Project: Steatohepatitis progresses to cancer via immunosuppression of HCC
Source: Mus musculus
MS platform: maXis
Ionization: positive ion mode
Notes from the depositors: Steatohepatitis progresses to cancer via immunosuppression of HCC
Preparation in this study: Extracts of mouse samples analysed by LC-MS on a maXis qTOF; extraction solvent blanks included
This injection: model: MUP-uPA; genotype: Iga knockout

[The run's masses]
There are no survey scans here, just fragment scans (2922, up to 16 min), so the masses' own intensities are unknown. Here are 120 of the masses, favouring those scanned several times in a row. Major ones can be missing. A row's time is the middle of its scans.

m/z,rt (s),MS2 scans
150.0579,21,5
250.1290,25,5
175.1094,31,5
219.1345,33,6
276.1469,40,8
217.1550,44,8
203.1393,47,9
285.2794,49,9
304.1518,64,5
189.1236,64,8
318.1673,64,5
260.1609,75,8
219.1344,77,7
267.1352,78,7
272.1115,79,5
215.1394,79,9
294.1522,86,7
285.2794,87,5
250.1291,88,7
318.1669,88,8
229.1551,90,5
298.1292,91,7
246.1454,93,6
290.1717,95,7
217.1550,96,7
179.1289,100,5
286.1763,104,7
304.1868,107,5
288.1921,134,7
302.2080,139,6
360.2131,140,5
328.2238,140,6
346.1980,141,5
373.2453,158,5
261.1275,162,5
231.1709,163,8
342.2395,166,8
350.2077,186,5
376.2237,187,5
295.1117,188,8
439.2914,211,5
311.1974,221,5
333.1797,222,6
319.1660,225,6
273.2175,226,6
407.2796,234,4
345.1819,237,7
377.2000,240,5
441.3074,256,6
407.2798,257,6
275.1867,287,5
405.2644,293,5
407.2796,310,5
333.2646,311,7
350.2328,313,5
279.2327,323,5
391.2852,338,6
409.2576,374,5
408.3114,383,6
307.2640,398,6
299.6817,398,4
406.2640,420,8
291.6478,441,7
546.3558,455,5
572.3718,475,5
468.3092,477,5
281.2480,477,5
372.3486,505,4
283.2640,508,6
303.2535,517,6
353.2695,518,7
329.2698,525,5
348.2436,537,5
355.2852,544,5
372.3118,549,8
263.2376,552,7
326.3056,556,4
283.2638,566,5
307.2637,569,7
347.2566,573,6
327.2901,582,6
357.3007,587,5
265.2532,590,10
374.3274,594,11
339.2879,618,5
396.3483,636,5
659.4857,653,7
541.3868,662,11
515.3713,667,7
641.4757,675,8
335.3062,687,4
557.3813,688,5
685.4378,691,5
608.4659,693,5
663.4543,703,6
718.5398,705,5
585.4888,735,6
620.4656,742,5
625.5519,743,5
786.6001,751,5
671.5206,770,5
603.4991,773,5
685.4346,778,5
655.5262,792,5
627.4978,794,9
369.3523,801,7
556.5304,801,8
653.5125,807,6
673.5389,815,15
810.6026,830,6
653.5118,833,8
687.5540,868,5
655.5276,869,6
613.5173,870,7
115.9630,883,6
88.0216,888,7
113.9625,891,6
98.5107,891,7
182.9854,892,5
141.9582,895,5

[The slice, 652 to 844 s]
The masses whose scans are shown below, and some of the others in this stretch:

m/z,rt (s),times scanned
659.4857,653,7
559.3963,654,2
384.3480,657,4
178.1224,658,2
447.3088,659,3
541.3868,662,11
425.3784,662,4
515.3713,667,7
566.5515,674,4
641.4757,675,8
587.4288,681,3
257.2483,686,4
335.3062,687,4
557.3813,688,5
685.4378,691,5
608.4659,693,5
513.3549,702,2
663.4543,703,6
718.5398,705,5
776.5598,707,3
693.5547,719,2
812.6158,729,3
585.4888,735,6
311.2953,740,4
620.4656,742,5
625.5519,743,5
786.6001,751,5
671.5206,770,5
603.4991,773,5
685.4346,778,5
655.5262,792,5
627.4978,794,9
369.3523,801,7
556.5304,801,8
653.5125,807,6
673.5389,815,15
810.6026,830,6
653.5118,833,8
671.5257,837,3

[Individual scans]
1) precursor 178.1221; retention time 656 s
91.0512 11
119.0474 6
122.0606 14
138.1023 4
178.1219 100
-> Composition C11H16NO+; not identified further. A better scan would help confirm this.

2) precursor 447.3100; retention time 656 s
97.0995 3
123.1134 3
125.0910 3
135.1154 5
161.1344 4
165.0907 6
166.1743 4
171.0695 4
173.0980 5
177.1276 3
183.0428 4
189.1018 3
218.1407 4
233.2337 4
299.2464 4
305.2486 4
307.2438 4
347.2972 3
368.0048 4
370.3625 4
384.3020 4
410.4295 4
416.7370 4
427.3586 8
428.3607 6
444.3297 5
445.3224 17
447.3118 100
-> Ion formula probably C27H43O5+. A better scan would help confirm this.

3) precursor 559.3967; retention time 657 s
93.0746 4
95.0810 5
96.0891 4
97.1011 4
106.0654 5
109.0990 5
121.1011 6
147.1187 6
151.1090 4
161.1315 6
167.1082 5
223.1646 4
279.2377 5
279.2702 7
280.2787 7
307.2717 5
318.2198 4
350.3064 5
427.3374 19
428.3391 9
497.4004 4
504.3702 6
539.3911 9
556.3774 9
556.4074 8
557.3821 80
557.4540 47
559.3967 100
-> Ion formula probably C32H56NaO6+.

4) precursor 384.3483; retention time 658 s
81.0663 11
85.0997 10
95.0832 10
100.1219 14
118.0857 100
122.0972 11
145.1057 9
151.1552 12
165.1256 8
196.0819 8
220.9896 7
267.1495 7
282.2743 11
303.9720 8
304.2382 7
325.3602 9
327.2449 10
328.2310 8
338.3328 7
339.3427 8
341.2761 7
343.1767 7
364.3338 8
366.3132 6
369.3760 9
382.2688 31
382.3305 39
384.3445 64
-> [M+H]+ of C23H45NO3; a weak lead is N-Stearoyl valine, CCCCCCCCCCCCCCCCCC(=O)NC(C(=O)O)C(C)C or something close to it.

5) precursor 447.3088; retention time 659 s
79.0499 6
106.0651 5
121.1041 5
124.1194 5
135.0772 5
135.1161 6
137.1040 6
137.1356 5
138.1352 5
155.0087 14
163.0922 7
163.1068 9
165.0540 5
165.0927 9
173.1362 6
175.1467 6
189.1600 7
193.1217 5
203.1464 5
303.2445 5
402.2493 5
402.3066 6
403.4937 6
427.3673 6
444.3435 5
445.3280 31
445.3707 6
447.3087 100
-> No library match. No confident formula. Mass differences fit C2H7N to 402.2493. Fragments with one fitting formula: 163.1068 C6H15N2O3+, 135.1161 C10H15+, 106.0651 C7H8N+.

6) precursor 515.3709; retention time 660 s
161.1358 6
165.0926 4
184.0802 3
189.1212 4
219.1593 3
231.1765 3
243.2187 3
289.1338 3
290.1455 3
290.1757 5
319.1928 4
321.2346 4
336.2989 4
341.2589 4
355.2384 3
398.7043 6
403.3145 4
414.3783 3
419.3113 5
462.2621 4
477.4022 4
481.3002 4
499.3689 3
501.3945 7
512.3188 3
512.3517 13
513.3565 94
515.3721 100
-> Ion formula probably C30H52NaO5+. A better scan would help confirm this.

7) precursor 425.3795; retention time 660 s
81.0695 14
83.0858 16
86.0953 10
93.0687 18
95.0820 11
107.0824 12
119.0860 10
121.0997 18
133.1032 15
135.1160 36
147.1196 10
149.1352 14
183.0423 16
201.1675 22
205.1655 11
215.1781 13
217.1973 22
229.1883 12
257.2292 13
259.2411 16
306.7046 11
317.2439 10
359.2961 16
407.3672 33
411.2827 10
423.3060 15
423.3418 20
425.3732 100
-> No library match. No confident formula. Mass differences fit H2O to 407.3672. Fragments with one fitting formula: 135.1160 C10H15+, 119.0860 C9H11+, 83.0858 C6H11+, 81.0695 C6H9+.

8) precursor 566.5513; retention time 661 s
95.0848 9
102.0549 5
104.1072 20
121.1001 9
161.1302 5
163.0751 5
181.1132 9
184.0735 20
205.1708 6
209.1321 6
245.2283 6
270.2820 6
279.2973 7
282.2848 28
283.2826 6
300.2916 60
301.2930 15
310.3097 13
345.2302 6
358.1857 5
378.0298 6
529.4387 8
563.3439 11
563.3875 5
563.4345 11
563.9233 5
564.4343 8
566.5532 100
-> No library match. No confident formula. Fragments with one fitting formula: 104.1072 C5H14NO+, 102.0549 C4H8NO2+, 95.0848 C7H11+. Commonly read as 104.1072 (choline), though other structures fit.

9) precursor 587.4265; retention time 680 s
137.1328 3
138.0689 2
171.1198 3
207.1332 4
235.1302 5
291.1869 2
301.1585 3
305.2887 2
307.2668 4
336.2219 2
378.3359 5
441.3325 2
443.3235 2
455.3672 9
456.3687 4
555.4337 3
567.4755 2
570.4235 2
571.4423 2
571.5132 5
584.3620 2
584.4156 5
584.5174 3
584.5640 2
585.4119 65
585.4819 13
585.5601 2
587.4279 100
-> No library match. Ranked ion formulas (unconfirmed): C31H59N2O8+, score 0.12.

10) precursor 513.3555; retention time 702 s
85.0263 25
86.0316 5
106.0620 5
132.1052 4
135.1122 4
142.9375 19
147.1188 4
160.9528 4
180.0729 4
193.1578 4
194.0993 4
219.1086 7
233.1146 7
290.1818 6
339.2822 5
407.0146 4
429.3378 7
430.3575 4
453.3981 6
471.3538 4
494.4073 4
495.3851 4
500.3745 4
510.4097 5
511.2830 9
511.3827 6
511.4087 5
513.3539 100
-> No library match. No confident formula. Fragments with one fitting formula: 135.1122 C5H15N2O2+.

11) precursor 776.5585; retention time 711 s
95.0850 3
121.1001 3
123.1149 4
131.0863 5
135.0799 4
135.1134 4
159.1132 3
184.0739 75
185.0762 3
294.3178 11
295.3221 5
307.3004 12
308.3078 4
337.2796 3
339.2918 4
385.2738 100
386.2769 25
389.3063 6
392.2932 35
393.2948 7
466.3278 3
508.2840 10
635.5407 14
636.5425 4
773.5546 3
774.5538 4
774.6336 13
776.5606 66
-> Composition C45H79NO7P+; not identified further.
Peak formulas, by exact mass:
  131.0863 C10H11+
  135.0799 C9H11O+
  184.0739 C5H15NO4P+
  385.2738 C25H37O3+
  635.5407 C43H71O3+
  776.5606 C45H79NO7P+ (precursor)

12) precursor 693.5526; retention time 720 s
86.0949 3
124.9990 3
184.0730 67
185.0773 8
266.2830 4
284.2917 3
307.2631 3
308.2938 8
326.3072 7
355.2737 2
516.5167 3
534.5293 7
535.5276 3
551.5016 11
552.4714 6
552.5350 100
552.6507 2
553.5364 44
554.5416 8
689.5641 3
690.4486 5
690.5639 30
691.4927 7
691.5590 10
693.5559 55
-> Ion formula probably C37H78N2O7P+.
Peak formulas, by exact mass:
  184.0730 C5H15NO4P+
  308.2938 C20H38NO+
  551.5016 C35H67O4+
  552.5350 C35H70NO3+
  693.5559 C37H78N2O7P+ (precursor)

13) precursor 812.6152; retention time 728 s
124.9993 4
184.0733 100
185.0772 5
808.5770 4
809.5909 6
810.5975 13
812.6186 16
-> [M+H]+ of PC 38:3, C46H86NO8P (rule-based lipid annotation).
Peak formulas, by exact mass:
  184.0733 C5H15NO4P+
  812.6186 C46H87NO8P+ (precursor)

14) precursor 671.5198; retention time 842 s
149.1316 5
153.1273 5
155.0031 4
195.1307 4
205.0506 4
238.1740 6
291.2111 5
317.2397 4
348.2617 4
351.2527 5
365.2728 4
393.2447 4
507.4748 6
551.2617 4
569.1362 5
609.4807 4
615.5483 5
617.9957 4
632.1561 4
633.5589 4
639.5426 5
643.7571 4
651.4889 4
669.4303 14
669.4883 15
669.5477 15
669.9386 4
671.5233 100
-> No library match. No confident formula. Fragments with one fitting formula: 153.1273 C10H17O+, 149.1316 C11H17+.

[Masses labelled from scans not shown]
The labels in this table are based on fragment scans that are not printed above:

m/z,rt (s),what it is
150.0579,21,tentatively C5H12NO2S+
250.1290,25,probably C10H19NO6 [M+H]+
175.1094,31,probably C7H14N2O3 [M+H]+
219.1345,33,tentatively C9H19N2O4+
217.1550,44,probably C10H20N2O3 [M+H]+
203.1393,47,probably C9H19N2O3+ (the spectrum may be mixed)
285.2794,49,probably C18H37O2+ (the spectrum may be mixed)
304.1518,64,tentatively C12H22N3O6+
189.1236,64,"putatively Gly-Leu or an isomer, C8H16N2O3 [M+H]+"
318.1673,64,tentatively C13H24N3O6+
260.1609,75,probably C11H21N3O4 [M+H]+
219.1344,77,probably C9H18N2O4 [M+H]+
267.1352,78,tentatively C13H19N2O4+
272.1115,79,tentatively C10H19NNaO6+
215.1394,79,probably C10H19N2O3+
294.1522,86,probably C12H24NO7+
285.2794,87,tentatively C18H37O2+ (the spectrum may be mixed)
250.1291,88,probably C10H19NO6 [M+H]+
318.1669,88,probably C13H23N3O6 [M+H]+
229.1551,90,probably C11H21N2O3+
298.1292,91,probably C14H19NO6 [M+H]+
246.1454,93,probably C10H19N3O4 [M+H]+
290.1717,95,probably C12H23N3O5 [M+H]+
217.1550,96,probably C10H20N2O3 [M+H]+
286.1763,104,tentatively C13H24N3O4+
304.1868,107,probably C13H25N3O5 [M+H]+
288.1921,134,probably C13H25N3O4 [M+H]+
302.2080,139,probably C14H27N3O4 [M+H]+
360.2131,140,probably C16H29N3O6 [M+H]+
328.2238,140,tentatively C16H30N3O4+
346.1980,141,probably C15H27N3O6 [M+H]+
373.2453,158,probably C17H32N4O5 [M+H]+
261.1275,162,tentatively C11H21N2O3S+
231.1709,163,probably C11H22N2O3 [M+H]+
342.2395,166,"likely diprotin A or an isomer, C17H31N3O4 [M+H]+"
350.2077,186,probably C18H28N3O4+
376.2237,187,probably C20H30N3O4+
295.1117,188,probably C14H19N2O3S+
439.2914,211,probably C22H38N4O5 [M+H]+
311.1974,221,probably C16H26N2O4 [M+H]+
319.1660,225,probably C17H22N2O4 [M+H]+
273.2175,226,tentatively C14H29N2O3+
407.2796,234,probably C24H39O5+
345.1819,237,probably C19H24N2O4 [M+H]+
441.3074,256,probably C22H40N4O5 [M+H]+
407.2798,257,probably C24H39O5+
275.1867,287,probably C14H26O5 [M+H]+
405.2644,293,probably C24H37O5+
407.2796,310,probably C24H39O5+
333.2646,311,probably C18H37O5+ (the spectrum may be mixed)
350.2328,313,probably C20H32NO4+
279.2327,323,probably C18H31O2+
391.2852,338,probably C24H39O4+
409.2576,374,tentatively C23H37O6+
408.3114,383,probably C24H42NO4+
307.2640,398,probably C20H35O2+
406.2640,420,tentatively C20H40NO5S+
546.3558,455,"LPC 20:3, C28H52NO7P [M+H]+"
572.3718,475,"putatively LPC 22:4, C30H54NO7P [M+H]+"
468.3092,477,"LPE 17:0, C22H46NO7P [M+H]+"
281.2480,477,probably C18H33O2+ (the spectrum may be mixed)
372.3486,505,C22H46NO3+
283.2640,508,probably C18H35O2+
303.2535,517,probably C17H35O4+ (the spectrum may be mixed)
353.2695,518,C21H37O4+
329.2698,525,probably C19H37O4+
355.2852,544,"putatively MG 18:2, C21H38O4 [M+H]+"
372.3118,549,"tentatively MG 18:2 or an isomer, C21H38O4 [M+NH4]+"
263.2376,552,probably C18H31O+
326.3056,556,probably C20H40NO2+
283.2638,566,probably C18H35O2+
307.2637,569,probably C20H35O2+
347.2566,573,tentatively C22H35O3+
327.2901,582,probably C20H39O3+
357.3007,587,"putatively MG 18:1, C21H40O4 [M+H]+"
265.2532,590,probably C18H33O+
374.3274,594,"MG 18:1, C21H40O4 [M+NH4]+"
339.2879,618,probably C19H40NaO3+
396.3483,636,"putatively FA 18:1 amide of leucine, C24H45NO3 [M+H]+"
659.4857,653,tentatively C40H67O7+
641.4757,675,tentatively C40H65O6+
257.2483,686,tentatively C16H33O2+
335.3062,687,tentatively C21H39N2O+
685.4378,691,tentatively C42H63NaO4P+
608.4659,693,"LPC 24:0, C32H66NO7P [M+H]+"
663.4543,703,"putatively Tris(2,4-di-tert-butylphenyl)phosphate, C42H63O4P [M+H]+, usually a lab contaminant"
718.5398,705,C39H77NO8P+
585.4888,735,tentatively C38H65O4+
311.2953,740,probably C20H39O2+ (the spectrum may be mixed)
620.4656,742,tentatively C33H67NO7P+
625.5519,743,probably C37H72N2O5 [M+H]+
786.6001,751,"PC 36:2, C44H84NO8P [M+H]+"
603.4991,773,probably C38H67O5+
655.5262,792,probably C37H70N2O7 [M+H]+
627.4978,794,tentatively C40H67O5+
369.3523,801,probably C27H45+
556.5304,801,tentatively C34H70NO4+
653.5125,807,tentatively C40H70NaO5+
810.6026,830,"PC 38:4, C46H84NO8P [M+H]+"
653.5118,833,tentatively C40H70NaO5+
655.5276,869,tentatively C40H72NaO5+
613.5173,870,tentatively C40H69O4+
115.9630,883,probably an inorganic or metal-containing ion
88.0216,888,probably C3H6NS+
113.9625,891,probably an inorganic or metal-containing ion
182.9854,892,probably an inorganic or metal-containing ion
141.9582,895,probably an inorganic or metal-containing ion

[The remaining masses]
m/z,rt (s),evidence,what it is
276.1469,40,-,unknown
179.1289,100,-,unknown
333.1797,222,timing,probably [M+Na]+ of the molecule that gives 311.1974 (C16H26N2O4)
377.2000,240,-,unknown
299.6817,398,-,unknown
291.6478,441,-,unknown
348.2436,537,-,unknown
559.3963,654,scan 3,tentatively C32H56NaO6+
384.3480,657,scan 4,"tentatively N-Stearoyl valine or an isomer, C23H45NO3 [M+H]+"
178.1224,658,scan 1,probably C11H16NO+
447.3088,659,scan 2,tentatively C27H43O5+
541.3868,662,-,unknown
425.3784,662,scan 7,unknown
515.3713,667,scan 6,tentatively C30H52NaO5+
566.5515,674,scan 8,unknown
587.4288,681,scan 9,unknown
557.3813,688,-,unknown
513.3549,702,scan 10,unknown
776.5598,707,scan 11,C45H79NO7P+
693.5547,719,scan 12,tentatively C37H78N2O7P+
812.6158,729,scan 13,"PC 38:3, C46H86NO8P [M+H]+"
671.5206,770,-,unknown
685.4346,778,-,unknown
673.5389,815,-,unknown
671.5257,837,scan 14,unknown
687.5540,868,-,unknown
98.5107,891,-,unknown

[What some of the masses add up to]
- At 221 s, 2 masses probably come from one molecule, C16H26N2O4: 311.1974 [M+H]+ and 333.1797 [M+Na]+.